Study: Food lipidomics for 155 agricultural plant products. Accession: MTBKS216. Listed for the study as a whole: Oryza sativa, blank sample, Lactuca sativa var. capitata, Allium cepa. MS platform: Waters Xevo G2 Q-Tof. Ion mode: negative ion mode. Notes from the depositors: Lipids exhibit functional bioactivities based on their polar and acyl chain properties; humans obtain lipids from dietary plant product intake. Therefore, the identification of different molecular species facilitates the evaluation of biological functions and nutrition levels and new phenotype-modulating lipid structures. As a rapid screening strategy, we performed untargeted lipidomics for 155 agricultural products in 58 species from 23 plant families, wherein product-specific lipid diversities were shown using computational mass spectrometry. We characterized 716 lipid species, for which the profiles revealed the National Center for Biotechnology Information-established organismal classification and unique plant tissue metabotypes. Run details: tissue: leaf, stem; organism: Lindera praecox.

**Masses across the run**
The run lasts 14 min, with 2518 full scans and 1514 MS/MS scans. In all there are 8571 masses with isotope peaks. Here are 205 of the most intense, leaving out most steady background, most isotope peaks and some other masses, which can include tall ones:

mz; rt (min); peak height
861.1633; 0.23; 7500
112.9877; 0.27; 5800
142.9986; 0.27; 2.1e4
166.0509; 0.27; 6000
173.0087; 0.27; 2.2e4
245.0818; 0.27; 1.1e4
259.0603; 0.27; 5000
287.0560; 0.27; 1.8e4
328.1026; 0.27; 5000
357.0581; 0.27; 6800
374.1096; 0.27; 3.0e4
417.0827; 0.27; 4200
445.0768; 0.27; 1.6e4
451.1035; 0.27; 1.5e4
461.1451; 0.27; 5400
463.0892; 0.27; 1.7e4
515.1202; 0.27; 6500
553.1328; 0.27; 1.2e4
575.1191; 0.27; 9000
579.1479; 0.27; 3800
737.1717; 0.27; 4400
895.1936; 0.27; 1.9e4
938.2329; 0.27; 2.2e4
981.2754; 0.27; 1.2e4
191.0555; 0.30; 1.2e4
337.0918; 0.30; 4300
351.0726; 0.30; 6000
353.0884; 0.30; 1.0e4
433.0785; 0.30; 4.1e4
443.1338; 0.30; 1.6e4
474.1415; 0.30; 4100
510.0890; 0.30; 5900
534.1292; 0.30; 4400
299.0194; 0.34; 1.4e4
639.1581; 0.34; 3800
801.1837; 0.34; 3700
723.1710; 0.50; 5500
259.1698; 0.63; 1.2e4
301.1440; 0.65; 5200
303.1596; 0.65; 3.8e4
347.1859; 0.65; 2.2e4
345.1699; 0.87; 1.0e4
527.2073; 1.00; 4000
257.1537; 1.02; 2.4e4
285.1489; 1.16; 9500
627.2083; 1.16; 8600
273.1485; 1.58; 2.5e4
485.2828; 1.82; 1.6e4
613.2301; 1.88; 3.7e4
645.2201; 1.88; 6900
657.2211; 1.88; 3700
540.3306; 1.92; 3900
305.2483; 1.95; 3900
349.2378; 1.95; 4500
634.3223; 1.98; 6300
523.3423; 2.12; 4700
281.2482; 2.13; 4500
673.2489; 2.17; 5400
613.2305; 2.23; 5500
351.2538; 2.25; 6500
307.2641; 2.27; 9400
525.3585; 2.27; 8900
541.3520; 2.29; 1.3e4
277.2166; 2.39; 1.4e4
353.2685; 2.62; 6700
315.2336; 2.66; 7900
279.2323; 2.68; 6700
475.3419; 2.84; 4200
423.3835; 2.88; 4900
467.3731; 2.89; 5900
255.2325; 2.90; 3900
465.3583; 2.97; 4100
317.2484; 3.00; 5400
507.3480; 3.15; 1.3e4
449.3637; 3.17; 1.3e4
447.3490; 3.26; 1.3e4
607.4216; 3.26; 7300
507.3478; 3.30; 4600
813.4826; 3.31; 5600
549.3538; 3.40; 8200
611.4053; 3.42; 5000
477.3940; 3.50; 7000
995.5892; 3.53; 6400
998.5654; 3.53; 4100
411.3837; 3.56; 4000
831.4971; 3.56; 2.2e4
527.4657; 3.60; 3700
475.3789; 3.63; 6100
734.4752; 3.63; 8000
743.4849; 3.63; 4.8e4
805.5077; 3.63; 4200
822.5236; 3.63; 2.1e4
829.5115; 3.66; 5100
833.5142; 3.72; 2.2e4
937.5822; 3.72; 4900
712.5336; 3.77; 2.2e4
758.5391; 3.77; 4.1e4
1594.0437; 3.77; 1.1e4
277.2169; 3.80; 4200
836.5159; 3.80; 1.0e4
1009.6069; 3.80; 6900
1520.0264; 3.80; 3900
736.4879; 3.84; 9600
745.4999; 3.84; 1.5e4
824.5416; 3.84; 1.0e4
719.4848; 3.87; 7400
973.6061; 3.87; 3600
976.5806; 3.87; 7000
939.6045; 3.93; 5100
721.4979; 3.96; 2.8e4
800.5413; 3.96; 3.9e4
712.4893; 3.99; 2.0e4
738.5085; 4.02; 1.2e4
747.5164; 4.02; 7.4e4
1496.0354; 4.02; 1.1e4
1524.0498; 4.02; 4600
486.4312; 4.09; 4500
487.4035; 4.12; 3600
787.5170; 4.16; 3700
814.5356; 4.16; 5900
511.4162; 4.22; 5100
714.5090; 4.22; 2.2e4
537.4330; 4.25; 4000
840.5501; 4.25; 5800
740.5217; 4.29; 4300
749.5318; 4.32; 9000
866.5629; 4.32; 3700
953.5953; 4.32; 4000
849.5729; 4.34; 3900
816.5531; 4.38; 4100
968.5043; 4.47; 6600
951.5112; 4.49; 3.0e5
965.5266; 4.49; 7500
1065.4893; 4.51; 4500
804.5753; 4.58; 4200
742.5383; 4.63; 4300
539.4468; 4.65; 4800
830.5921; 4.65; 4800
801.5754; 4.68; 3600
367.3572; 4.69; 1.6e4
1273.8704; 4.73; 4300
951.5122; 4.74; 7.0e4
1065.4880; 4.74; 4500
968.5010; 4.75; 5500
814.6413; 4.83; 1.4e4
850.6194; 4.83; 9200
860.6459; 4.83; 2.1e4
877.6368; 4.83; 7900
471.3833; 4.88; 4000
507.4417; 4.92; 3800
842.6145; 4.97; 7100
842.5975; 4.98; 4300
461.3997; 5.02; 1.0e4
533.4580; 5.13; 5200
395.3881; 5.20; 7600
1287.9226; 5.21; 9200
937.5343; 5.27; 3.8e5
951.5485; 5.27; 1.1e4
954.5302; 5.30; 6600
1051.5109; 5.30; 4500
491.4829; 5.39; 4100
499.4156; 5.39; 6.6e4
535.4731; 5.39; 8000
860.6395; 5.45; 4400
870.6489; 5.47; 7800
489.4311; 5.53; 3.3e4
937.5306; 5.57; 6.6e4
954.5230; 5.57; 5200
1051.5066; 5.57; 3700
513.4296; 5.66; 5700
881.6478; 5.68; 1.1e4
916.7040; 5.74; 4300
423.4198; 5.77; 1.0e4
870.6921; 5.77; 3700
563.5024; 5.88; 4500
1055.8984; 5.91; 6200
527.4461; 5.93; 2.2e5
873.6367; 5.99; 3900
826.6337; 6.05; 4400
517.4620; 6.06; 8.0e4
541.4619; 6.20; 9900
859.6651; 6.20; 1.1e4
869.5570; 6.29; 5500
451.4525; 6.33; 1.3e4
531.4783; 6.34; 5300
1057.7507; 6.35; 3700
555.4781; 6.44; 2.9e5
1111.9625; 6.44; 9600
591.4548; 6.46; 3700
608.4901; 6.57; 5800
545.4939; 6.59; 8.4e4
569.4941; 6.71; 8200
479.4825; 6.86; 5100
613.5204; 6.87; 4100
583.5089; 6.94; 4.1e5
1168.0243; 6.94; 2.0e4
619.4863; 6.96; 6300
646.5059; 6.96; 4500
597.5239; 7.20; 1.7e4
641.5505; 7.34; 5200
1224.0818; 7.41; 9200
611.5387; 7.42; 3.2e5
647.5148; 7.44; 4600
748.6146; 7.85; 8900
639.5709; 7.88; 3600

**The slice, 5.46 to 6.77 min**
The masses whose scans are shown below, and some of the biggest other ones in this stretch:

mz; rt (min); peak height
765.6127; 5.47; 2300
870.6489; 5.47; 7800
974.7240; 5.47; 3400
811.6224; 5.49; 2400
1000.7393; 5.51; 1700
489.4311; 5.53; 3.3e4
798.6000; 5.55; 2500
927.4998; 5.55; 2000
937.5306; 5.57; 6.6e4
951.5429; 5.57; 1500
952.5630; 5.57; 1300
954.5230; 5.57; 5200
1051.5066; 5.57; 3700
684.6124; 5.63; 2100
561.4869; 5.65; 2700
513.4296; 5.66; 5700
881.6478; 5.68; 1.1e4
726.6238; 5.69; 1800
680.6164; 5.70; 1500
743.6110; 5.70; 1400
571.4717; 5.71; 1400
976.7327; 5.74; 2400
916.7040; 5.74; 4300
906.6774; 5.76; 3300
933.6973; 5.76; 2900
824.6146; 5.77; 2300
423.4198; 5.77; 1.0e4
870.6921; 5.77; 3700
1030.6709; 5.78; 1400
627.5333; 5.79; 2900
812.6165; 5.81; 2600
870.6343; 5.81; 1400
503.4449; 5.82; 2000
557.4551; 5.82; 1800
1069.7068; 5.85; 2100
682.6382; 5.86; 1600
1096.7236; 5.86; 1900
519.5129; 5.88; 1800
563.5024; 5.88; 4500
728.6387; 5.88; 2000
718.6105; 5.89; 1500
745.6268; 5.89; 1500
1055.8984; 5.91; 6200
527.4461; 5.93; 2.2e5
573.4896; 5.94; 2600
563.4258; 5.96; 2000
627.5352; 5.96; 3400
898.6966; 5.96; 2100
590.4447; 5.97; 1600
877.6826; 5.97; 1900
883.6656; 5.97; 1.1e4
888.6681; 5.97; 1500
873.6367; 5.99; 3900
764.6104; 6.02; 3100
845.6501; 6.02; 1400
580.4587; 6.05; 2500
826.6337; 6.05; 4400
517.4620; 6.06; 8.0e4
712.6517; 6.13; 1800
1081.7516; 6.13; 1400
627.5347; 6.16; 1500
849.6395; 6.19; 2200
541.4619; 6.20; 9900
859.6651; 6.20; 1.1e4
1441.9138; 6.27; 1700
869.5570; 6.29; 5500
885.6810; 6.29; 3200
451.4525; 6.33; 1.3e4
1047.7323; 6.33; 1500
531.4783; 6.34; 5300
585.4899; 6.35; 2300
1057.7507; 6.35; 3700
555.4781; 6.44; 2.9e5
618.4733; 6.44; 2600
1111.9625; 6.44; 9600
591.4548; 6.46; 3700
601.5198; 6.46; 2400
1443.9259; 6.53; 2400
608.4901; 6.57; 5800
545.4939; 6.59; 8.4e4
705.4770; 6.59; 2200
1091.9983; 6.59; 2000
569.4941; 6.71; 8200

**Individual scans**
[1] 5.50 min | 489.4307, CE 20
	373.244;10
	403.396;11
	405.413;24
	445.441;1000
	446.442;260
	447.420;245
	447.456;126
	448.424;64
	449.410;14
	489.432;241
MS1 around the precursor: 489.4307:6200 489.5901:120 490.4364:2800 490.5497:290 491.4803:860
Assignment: C32H57O3-; most likely C32H58O3 as [M-H]-. No structure assigned.
Chance of each structure for C32H58O3 [M-H]-: CCCCCCCCCCCCCCCCCCCCCCCCCCCc1cc(O)cc(=O)o1 (in silico): 0.15 | isotenuifolide, C=C1OC(=O)C(=CCCCCCCCCCCCCCCCCCCCCCCCCCC)C1O: 0.03 | none of these: 0.82
Assigned peaks: 445.441: C31H57O- loss of CO2 | 447.420: C30H55O2- loss of C2H2O | 489.432: precursor

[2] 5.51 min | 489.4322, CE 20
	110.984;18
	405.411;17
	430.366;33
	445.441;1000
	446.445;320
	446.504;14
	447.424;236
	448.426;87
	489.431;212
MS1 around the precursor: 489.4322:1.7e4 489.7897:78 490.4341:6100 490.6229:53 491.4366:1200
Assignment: C32H57O3-; most likely C32H58O3 as [M-H]-. No structure assigned. Likely class: Pyrans.
Chance of each structure for C32H58O3 [M-H]-: CCCCCCCCCCCCCCCCCCCCCCCCCCCc1cc(O)cc(=O)o1 (in silico): 0.15 | isotenuifolide, C=C1OC(=O)C(=CCCCCCCCCCCCCCCCCCCCCCCCCCC)C1O: 0.03 | none of these: 0.82
Assigned peaks: 445.441: C31H57O- loss of CO2 | 447.424: C30H55O2- loss of C2H2O | 489.431: precursor

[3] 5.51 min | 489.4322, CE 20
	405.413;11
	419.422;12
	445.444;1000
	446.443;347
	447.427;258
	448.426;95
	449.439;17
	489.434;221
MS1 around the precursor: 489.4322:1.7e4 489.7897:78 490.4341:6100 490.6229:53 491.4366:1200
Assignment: C32H57O3-; most likely C32H58O3 as [M-H]-. No structure assigned. Likely class: Pyrans.
Chance of each structure for C32H58O3 [M-H]-: CCCCCCCCCCCCCCCCCCCCCCCCCCCc1cc(O)cc(=O)o1 (in silico): 0.15 | isotenuifolide, C=C1OC(=O)C(=CCCCCCCCCCCCCCCCCCCCCCCCCCC)C1O: 0.03 | none of these: 0.82
Assigned peaks: 445.444: C31H57O- loss of CO2 | 489.434: precursor

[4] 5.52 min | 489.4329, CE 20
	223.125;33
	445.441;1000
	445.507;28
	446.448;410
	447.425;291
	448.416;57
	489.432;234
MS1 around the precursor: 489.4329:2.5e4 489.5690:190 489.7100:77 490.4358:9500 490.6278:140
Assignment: C32H57O3-; most likely C32H58O3 as [M-H]-. No structure assigned. Likely class: Pyrans.
Chance of each structure for C32H58O3 [M-H]-: CCCCCCCCCCCCCCCCCCCCCCCCCCCc1cc(O)cc(=O)o1 (in silico): 0.15 | isotenuifolide, C=C1OC(=O)C(=CCCCCCCCCCCCCCCCCCCCCCCCCCC)C1O: 0.03 | none of these: 0.82
Assigned peaks: 445.441: C31H57O- loss of CO2 | 447.425: C30H55O2- loss of C2H2O | 489.432: precursor

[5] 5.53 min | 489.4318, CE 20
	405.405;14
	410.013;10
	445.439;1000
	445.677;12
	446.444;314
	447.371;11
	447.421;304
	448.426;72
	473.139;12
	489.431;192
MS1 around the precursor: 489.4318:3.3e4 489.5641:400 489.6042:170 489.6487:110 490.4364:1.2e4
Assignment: C32H57O3-; most likely C32H58O3 as [M-H]-. No structure assigned. Likely class: Pyrans.
Chance of each structure for C32H58O3 [M-H]-: CCCCCCCCCCCCCCCCCCCCCCCCCCCc1cc(O)cc(=O)o1 (in silico): 0.15 | isotenuifolide, C=C1OC(=O)C(=CCCCCCCCCCCCCCCCCCCCCCCCCCC)C1O: 0.03 | none of these: 0.82
Assigned peaks: 445.439: C31H57O- loss of CO2 | 447.421: C30H55O2- loss of C2H2O | 489.431: precursor

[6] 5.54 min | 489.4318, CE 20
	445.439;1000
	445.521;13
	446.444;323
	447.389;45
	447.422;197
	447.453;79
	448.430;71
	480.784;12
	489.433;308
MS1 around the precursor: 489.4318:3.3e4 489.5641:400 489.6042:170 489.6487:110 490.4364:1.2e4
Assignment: C32H57O3-; most likely C32H58O3 as [M-H]-. No structure assigned.
Chance of each structure for C32H58O3 [M-H]-: CCCCCCCCCCCCCCCCCCCCCCCCCCCc1cc(O)cc(=O)o1 (in silico): 0.15 | isotenuifolide, C=C1OC(=O)C(=CCCCCCCCCCCCCCCCCCCCCCCCCCC)C1O: 0.03 | none of these: 0.82
Assigned peaks: 445.439: C31H57O- loss of CO2 | 447.389: C29H51O3- loss of C3H6 | 447.422: C30H55O2- loss of C2H2O | 489.433: precursor

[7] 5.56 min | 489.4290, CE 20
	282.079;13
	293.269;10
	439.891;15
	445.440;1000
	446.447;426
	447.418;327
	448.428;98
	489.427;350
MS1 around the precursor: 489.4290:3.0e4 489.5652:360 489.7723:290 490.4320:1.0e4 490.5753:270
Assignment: C32H57O3-; most likely C32H58O3 as [M-H]-. No structure assigned. Likely class: Pyrans.
Chance of each structure for C32H58O3 [M-H]-: CCCCCCCCCCCCCCCCCCCCCCCCCCCc1cc(O)cc(=O)o1 (in silico): 0.15 | isotenuifolide, C=C1OC(=O)C(=CCCCCCCCCCCCCCCCCCCCCCCCCCC)C1O: 0.03 | none of these: 0.82
Assigned peaks: 445.440: C31H57O- loss of CO2 | 447.418: C30H55O2- loss of C2H2O | 489.427: precursor

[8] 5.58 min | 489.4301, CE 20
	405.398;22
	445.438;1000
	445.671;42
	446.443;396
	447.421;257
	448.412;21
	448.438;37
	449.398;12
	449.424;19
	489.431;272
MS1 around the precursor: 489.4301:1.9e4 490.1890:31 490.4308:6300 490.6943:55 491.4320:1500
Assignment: C32H57O3-; most likely C32H58O3 as [M-H]-. No structure assigned. Likely class: Pyrans.
Chance of each structure for C32H58O3 [M-H]-: CCCCCCCCCCCCCCCCCCCCCCCCCCCc1cc(O)cc(=O)o1 (in silico): 0.15 | isotenuifolide, C=C1OC(=O)C(=CCCCCCCCCCCCCCCCCCCCCCCCCCC)C1O: 0.03 | none of these: 0.82
Assigned peaks: 445.438: C31H57O- loss of CO2 | 447.421: C30H55O2- loss of C2H2O | 489.431: precursor

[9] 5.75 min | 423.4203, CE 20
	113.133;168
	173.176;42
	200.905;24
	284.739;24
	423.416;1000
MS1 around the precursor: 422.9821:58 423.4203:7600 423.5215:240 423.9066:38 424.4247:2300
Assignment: The ion is C28H55O2-.
Chance of each structure for C28H56O2 [M-H]-: octacosanoate, CCCCCCCCCCCCCCCCCCCCCCCCCCCC(=O)O: 0.11 | none of these: 0.89
Assigned peaks: 113.133: C8H17- | 423.416: precursor

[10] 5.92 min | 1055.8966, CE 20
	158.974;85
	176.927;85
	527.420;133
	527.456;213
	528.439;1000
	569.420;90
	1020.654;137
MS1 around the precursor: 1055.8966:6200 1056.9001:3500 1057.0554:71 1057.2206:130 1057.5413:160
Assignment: The ion is C70H119O6-. Another ion of the same compound would help confirm this. Much of the strong signal is not assigned to this ion.

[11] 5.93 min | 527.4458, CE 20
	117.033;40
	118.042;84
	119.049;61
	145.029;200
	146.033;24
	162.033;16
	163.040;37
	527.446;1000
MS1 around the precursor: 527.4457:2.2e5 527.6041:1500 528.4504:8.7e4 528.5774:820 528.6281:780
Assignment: [M-H]- of C35H60O3; probably hexacosyl (E)-3-(4-hydroxyphenyl)prop-2-enoate, CCCCCCCCCCCCCCCCCCCCCCCCCCOC(=O)C=Cc1ccc(O)cc1 or a near isomer. Likely class: Cinnamic acids and derivatives.
Assigned peaks: 117.033: C8H5O- | 119.049: C8H7O- | 145.029: C9H5O2- | 163.040: C9H7O3- | 527.446: precursor

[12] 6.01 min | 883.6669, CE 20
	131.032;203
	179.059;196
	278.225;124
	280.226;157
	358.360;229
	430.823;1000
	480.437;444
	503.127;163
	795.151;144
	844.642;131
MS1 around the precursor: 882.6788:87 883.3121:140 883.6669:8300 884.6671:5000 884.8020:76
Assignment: Ion formula probably C54H91O9-. A better scan would help confirm this. Much of the strong signal is not assigned to this ion.

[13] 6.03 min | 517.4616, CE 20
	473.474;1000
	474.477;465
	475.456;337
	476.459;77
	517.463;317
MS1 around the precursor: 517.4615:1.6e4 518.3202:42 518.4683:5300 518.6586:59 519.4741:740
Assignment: C34H61O3-; most likely C34H62O3 as [M-H]-. No structure assigned. Likely class: Pyrans.
Chance of each structure for C34H62O3 [M-H]-: CCCCCCCCCCCCCCCCCCCCCCCCCCCCCc1cc(O)cc(=O)o1 (in silico): 0.13 | CCCCCCCCCCCCCCCCCCCCCCCCCCC(C)Cc1cc(O)cc(=O)o1 (in silico): 0.03 | none of these: 0.84
Assigned peaks: 473.474: C33H61O- loss of CO2 | 475.456: C32H59O2- loss of C2H2O | 517.463: precursor

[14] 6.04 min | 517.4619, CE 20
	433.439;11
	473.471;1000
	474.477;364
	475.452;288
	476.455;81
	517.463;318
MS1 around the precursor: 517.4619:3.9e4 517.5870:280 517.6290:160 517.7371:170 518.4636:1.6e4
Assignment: C34H61O3-; most likely C34H62O3 as [M-H]-. No structure assigned. Likely class: Pyrans.
Chance of each structure for C34H62O3 [M-H]-: CCCCCCCCCCCCCCCCCCCCCCCCCCCCCc1cc(O)cc(=O)o1 (in silico): 0.13 | CCCCCCCCCCCCCCCCCCCCCCCCCCC(C)Cc1cc(O)cc(=O)o1 (in silico): 0.03 | none of these: 0.84
Assigned peaks: 473.471: C33H61O- loss of CO2 | 475.452: C32H59O2- loss of C2H2O | 517.463: precursor

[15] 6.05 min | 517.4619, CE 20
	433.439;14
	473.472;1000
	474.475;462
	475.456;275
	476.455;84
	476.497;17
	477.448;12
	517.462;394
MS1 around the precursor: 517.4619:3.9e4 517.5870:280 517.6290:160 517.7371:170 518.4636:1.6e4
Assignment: C34H61O3-; most likely C34H62O3 as [M-H]-. No structure assigned. Likely class: Pyrans.
Chance of each structure for C34H62O3 [M-H]-: CCCCCCCCCCCCCCCCCCCCCCCCCCCCCc1cc(O)cc(=O)o1 (in silico): 0.13 | CCCCCCCCCCCCCCCCCCCCCCCCCCC(C)Cc1cc(O)cc(=O)o1 (in silico): 0.03 | none of these: 0.84
Assigned peaks: 473.472: C33H61O- loss of CO2 | 475.456: C32H59O2- loss of C2H2O | 517.462: precursor

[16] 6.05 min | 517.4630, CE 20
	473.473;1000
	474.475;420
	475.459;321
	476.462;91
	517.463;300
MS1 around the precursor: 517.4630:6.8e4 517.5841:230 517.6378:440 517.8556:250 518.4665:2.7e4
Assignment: C34H61O3-; most likely C34H62O3 as [M-H]-. No structure assigned. Likely class: Pyrans.
Chance of each structure for C34H62O3 [M-H]-: CCCCCCCCCCCCCCCCCCCCCCCCCCCCCc1cc(O)cc(=O)o1 (in silico): 0.13 | CCCCCCCCCCCCCCCCCCCCCCCCCCC(C)Cc1cc(O)cc(=O)o1 (in silico): 0.03 | none of these: 0.84
Assigned peaks: 473.473: C33H61O- loss of CO2 | 517.463: precursor

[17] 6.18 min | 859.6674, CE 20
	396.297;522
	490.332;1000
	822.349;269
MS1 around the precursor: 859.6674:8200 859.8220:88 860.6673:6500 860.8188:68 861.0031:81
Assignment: Ion formula probably C52H91O9-. A better scan would help confirm this.

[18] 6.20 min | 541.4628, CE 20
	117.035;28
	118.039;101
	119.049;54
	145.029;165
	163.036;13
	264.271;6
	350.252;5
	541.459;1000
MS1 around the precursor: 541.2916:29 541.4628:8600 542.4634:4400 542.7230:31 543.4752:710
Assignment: Tentatively heptacosyl 3-(4-hydroxyphenyl)prop-2-enoate, CCCCCCCCCCCCCCCCCCCCCCCCCCCOC(=O)C=Cc1ccc(O)cc1 or a related isomer (C36H62O3, [M-H]-). Likely class: Cinnamic acids and derivatives.
Assigned peaks: 117.035: C8H5O- | 119.049: C8H7O- | 145.029: C9H5O2- | 541.459: precursor

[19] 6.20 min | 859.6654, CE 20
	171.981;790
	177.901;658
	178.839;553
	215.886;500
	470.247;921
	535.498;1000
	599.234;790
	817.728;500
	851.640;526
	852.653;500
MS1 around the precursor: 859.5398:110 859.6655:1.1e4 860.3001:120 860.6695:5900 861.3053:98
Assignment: Ion formula probably C52H91O9-. A better scan would help confirm this.

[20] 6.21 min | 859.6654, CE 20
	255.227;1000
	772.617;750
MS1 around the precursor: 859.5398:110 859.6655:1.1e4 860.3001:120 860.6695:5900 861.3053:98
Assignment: Ion formula probably C52H91O9-. A better scan would help confirm this.

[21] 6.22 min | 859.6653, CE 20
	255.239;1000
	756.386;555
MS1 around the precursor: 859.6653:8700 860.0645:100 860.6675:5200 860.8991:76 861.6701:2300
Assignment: Ion formula probably C52H91O9-. A better scan would help confirm this. Much of the strong signal is not assigned to this ion.

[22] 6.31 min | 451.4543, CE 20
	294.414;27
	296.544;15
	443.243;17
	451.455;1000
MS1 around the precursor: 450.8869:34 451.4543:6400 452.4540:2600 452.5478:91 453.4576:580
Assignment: Ion formula probably C30H59O2-. A better scan would help confirm this.

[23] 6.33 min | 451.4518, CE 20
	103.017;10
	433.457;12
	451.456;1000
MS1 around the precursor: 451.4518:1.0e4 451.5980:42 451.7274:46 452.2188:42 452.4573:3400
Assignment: Ion formula probably C30H59O2-. A better scan would help confirm this.

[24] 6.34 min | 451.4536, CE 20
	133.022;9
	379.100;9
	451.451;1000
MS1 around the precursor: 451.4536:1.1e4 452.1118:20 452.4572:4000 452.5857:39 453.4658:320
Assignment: The ion is C30H59O2-. A better scan would help confirm this.

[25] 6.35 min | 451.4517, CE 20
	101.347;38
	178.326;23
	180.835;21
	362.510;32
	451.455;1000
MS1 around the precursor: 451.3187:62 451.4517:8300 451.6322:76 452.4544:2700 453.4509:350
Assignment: Ion formula probably C30H59O2-. A better scan would help confirm this.

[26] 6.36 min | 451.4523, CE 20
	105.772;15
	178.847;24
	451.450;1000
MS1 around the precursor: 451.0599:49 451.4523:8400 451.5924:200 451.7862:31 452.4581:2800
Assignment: Ion formula probably C30H59O2-. A better scan would help confirm this.

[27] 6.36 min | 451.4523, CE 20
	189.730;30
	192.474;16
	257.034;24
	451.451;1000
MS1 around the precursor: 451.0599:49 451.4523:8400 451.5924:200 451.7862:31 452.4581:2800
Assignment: Ion formula probably C30H59O2-. A better scan would help confirm this.

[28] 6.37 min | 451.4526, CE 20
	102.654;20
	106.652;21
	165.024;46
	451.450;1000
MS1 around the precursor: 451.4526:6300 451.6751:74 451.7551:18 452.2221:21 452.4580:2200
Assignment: Ion formula probably C30H59O2-. A better scan would help confirm this.

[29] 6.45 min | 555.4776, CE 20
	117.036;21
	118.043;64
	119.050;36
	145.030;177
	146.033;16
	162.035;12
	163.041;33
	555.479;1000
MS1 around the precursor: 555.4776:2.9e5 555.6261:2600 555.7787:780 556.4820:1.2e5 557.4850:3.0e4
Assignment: [M-H]- of C37H64O3; probably octacosyl 3-(4-hydroxyphenyl)prop-2-enoate, CCCCCCCCCCCCCCCCCCCCCCCCCCCCOC(=O)C=Cc1ccc(O)cc1 or a near isomer. Likely class: Cinnamic acids and derivatives.
Assigned peaks: 117.036: C8H5O- | 119.050: C8H7O- | 145.030: C9H5O2- | 163.041: C9H7O3- | 555.479: precursor

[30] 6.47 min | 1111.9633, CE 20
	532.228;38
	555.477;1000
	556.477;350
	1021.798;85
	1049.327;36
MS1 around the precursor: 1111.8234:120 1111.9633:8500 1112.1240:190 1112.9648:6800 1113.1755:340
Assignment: The ion is C74H127O6-. Another ion of the same compound would help confirm this. Much of the strong signal is not assigned to this ion.

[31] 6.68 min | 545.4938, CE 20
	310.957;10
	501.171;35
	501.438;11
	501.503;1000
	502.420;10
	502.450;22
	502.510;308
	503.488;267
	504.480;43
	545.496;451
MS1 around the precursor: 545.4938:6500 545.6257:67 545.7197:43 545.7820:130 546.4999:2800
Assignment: C36H65O3-; most likely C36H66O3 as [M-H]-. No structure assigned.
Chance of each structure for C36H66O3 [M-H]-: CCCCCCCCCCCCCCCCCCCCCCCCCCCCCCCc1cc(O)cc(=O)o1 (in silico): 0.12 | none of these: 0.88
Assigned peaks: 501.503: C35H65O- loss of CO2 | 503.488: C34H63O2- loss of C2H2O | 545.496: precursor

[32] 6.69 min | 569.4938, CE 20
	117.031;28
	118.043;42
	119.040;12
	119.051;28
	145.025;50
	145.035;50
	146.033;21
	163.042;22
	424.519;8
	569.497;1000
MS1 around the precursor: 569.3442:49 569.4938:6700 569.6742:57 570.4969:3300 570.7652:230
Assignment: The ion is C38H65O3-. A better scan would help confirm this.

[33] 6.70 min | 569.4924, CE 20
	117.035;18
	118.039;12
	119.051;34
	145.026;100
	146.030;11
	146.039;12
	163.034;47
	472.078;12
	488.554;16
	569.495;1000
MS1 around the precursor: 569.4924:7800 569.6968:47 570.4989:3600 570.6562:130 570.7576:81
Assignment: The ion is C38H65O3-. A better scan would help confirm this.

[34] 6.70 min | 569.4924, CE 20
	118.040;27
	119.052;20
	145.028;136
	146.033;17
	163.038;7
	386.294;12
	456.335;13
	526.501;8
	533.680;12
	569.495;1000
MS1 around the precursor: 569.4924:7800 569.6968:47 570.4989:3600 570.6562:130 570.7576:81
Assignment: C38H65O3-; most likely C38H66O3 as [M-H]-. No structure assigned. Likely class: Cinnamic acids and derivatives.
Chance of each structure for C38H66O3 [M-H]-: CCCCCCCCCCCCCCCCCCCCCCCCCCCCCOC(=O)C=Cc1ccc(O)cc1 (in silico): 0.16 | none of these: 0.84
Assigned peaks: 119.052: C8H7O- | 145.028: C9H5O2- | 163.038: C9H7O3- | 569.495: precursor

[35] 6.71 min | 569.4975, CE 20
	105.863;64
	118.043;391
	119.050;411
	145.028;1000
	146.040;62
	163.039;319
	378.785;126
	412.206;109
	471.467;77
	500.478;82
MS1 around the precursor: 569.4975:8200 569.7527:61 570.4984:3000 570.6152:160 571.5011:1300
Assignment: C38H65O3-; most likely C38H66O3 as [M-H]-. No structure assigned. Likely class: Cinnamic acids and derivatives. A better scan would help confirm this.
Chance of each structure for C38H66O3 [M-H]-: CCCCCCCCCCCCCCCCCCCCCCCCCCCCCOC(=O)C=Cc1ccc(O)cc1 (in silico): 0.13 | none of these: 0.87
Assigned peaks: 119.050: C8H7O- | 145.028: C9H5O2- | 163.039: C9H7O3-

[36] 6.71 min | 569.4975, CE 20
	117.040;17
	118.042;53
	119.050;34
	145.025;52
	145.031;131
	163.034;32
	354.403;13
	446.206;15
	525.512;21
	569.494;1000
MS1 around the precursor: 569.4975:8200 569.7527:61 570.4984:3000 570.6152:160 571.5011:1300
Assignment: The ion is C38H65O3-. A better scan would help confirm this.

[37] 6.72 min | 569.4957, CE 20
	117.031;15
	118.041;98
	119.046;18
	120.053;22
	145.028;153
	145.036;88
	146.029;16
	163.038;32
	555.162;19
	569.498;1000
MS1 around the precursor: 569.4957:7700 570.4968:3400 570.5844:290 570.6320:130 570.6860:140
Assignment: C38H65O3-; most likely C38H66O3 as [M-H]-. No structure assigned. Likely class: Cinnamic acids and derivatives. A better scan would help confirm this.
Chance of each structure for C38H66O3 [M-H]-: CCCCCCCCCCCCCCCCCCCCCCCCCCCCCOC(=O)C=Cc1ccc(O)cc1 (in silico): 0.13 | none of these: 0.87
Assigned peaks: 145.028: C9H5O2- | 569.498: precursor

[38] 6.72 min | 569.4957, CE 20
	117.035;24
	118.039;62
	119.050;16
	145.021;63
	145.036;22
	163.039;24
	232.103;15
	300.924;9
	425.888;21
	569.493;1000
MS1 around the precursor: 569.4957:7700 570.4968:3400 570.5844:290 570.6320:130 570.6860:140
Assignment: The ion is C38H65O3-. A better scan would help confirm this.

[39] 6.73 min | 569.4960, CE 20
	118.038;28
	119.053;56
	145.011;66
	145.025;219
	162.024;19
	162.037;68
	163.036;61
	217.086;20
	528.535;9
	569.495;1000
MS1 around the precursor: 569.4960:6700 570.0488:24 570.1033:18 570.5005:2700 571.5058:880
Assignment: The ion is C38H65O3-. A better scan would help confirm this.

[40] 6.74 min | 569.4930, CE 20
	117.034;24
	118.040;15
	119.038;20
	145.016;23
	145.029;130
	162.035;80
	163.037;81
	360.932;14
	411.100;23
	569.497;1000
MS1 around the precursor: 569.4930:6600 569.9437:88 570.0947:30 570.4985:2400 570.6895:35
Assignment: The ion is C38H65O3-. A better scan would help confirm this.

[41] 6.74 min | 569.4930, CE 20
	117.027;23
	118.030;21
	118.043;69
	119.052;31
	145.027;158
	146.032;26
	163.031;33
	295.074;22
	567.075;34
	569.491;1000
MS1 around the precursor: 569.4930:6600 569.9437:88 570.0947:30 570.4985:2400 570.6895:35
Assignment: The ion is C38H65O3-. A better scan would help confirm this.

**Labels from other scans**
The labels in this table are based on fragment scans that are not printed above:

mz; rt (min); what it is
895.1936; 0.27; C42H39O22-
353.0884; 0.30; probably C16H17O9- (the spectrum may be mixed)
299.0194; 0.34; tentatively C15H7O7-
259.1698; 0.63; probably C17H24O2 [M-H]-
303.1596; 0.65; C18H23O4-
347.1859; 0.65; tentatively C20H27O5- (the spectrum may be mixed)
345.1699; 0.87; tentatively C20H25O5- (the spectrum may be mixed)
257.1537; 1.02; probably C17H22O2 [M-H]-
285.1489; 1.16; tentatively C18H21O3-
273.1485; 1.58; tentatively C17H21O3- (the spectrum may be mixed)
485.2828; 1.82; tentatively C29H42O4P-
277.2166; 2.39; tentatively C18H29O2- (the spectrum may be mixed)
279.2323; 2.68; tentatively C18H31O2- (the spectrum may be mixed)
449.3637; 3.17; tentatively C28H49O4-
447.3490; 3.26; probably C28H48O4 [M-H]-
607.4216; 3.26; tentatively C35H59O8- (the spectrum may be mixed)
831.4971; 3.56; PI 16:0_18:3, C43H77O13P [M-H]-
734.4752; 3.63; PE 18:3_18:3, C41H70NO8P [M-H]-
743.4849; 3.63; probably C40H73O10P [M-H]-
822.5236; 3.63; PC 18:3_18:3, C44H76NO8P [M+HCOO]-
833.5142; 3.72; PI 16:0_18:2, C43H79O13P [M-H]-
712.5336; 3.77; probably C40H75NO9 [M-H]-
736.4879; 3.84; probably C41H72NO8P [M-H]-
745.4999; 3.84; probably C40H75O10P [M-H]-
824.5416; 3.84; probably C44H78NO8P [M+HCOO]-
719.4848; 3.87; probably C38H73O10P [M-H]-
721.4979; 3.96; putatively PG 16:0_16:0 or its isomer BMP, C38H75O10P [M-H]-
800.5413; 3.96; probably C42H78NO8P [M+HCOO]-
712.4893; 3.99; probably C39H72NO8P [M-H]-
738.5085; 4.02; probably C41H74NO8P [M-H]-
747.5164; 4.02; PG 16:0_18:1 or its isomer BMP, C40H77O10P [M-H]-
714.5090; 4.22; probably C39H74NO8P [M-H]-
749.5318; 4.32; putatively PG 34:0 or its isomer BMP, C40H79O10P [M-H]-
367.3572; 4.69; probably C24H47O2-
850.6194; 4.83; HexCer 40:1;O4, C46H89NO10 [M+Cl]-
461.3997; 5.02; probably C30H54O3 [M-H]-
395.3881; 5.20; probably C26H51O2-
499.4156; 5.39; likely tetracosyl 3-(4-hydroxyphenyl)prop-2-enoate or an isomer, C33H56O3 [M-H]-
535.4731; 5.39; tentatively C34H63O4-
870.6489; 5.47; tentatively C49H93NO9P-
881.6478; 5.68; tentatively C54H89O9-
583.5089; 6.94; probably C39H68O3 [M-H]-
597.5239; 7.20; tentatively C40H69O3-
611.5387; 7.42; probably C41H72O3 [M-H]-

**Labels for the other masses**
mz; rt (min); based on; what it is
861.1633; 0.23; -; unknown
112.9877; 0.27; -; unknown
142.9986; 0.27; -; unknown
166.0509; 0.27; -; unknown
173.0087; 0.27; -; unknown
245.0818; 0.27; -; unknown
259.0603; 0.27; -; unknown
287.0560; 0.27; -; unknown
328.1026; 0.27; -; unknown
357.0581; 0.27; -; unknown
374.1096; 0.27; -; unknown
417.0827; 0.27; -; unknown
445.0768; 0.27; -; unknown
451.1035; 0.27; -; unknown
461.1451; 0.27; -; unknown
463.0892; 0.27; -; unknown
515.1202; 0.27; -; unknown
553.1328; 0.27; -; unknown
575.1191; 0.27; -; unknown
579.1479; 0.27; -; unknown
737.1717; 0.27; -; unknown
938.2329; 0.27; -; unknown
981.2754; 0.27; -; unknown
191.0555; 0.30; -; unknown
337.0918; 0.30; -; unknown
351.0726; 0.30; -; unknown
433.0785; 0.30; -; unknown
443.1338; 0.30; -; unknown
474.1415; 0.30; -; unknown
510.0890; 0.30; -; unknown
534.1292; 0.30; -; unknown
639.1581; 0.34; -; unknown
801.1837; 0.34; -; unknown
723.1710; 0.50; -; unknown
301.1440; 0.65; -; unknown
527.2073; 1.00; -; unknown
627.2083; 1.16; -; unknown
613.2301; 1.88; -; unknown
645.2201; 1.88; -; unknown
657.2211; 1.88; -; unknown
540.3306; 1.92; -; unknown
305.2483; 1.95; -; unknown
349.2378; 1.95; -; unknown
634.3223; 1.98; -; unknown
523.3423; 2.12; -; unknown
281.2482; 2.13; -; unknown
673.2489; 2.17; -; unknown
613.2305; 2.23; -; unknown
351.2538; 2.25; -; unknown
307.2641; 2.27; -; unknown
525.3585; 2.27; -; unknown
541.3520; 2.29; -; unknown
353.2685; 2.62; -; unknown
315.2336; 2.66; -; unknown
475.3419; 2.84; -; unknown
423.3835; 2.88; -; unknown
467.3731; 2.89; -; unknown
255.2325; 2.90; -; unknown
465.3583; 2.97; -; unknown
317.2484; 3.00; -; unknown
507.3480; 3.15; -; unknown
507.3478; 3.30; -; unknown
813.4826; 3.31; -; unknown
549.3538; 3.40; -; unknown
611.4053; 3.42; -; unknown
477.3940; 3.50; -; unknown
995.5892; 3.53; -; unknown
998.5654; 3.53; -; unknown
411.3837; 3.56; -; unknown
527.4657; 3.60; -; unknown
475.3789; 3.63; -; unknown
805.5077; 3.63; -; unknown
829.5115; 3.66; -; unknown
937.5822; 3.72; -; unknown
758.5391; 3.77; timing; probably [M+HCOO]- of the molecule that gives 712.5336 (C40H75NO9)
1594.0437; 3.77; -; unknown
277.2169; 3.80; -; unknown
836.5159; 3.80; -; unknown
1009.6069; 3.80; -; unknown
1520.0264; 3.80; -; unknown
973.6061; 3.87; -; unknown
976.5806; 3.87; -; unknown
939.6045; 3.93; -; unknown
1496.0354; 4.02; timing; probably [2M-H]- of the molecule that gives 747.5164 (PG 16:0_18:1 or its isomer BMP)
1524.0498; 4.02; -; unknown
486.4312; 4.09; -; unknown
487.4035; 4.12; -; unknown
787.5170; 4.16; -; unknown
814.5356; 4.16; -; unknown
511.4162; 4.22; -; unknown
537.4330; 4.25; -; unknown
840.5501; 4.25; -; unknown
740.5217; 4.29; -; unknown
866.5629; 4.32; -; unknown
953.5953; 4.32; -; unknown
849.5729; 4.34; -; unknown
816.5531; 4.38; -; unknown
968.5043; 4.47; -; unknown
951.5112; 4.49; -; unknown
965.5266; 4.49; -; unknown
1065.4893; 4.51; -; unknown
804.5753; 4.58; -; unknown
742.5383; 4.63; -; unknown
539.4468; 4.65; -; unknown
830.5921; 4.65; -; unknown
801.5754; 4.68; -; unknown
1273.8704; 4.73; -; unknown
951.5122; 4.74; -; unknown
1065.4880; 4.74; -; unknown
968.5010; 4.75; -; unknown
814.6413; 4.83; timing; probably [M-H]- of the molecule that gives 850.6194 (HexCer 40:1;O4)
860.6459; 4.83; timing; probably [M+HCOO]- of the molecule that gives 850.6194 (HexCer 40:1;O4)
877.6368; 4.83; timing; probably [M+NO3]- of the molecule that gives 850.6194 (HexCer 40:1;O4)
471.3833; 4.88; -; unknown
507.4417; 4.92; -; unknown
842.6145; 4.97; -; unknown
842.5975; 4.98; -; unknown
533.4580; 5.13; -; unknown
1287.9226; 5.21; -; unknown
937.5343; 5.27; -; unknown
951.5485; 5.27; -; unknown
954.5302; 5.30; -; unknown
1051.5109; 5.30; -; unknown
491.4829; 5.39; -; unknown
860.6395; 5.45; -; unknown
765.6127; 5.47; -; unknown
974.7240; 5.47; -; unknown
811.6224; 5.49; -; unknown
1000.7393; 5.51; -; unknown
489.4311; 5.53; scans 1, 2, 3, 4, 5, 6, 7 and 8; probably C32H58O3 [M-H]-
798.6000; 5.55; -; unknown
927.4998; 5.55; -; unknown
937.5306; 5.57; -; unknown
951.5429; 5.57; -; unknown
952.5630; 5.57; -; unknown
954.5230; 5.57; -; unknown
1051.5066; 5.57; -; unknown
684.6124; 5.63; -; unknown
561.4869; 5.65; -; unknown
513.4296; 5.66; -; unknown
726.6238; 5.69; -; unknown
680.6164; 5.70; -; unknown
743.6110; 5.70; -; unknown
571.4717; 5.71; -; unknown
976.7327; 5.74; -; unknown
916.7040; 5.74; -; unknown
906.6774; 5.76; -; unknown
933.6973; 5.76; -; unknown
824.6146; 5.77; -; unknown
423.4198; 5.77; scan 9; C28H55O2-
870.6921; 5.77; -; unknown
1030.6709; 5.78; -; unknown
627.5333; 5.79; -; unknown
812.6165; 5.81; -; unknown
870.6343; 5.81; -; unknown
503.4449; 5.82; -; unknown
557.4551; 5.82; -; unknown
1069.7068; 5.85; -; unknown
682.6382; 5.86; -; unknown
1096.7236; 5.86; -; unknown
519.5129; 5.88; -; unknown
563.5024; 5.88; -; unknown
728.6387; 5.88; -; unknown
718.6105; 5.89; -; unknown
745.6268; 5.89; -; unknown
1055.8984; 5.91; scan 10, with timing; probably [2M-H]- of the molecule that gives 527.4461 (C35H60O3)
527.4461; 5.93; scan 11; likely hexacosyl (E)-3-(4-hydroxyphenyl)prop-2-enoate or an isomer, C35H60O3 [M-H]-
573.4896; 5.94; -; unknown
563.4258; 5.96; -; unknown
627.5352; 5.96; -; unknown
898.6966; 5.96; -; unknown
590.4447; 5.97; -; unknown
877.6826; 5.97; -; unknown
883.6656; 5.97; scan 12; tentatively C54H91O9- (the spectrum may be mixed)
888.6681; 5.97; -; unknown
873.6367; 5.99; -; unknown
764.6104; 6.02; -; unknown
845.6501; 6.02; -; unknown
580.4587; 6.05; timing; probably [M+NO3]- of the molecule that gives 517.4620 (C34H62O3)
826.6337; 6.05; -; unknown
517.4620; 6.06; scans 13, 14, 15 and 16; probably C34H62O3 [M-H]-
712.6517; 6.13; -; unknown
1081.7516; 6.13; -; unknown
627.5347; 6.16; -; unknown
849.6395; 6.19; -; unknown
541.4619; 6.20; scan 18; tentatively heptacosyl 3-(4-hydroxyphenyl)prop-2-enoate or an isomer, C36H62O3 [M-H]-
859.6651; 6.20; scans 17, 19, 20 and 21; tentatively C52H91O9-
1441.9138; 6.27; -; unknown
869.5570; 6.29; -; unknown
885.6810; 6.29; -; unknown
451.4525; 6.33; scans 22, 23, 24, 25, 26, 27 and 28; tentatively C30H59O2-
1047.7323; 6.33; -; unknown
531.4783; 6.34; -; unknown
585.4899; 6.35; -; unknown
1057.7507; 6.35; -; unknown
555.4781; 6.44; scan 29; likely octacosyl 3-(4-hydroxyphenyl)prop-2-enoate or an isomer, C37H64O3 [M-H]-
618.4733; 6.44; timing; probably [M+NO3]- of the molecule that gives 555.4781 (likely octacosyl 3-(4-hydroxyphenyl)prop-2-enoate or an isomer)
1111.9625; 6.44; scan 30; probably C74H127O6- (the spectrum may be mixed)
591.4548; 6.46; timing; probably [M+Cl]- of the molecule that gives 555.4781 (likely octacosyl 3-(4-hydroxyphenyl)prop-2-enoate or an isomer)
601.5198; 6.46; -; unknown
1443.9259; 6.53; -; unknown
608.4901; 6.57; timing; probably [M+NO3]- of the molecule that gives 545.4939 (C36H66O3)
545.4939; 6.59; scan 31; probably C36H66O3 [M-H]-
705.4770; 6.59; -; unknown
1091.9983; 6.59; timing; probably [2M-H]- of the molecule that gives 545.4939 (C36H66O3)
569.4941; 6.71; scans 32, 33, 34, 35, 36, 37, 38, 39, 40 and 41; probably C38H66O3 [M-H]-
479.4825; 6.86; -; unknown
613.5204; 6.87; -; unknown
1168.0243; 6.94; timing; probably [2M-H]- of the molecule that gives 583.5089 (C39H68O3)
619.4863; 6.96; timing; probably [M+Cl]- of the molecule that gives 583.5089 (C39H68O3)
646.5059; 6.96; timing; probably [M+NO3]- of the molecule that gives 583.5089 (C39H68O3)
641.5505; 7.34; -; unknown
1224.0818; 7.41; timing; probably [2M-H]- of the molecule that gives 611.5387 (C41H72O3)
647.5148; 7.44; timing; probably [M+Cl]- of the molecule that gives 611.5387 (C41H72O3)
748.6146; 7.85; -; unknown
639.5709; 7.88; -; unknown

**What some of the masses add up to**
- At 3.77 min, 2 masses probably come from one molecule, C40H75NO9: 712.5336 [M-H]- and 758.5391 [M+HCOO]-.
- At 4.02 min, 2 masses probably come from one molecule, PG 16:0_18:1 or its isomer BMP (C40H77O10P): 747.5164 [M-H]- and 1496.0354 [2M-H]-.
- At 4.83 min, 4 masses probably come from one molecule, HexCer 40:1;O4 (C46H89NO10): 850.6194 [M+Cl]-, 814.6413 [M-H]-, 860.6459 [M+HCOO]- and 877.6368 [M+NO3]-.
- At 5.93 min, 2 masses probably come from one molecule, likely hexacosyl (E)-3-(4-hydroxyphenyl)prop-2-enoate or an isomer (C35H60O3): 527.4461 [M-H]- and 1055.8984 [2M-H]-.
- At 6.06 min, 2 masses probably come from one molecule, C34H62O3: 517.4620 [M-H]- and 580.4587 [M+NO3]-.
- At 6.44 min, 3 masses probably come from one molecule, likely octacosyl 3-(4-hydroxyphenyl)prop-2-enoate or an isomer (C37H64O3): 555.4781 [M-H]-, 591.4548 [M+Cl]- and 618.4733 [M+NO3]-.
- At 6.59 min, 3 masses probably come from one molecule, C36H66O3: 545.4939 [M-H]-, 608.4901 [M+NO3]- and 1091.9983 [2M-H]-.
- At 6.94 min, 4 masses probably come from one molecule, C39H68O3: 583.5089 [M-H]-, 619.4863 [M+Cl]-, 646.5059 [M+NO3]- and 1168.0243 [2M-H]-.
- At 7.42 min, 3 masses probably come from one molecule, C41H72O3: 611.5387 [M-H]-, 647.5148 [M+Cl]- and 1224.0818 [2M-H]-.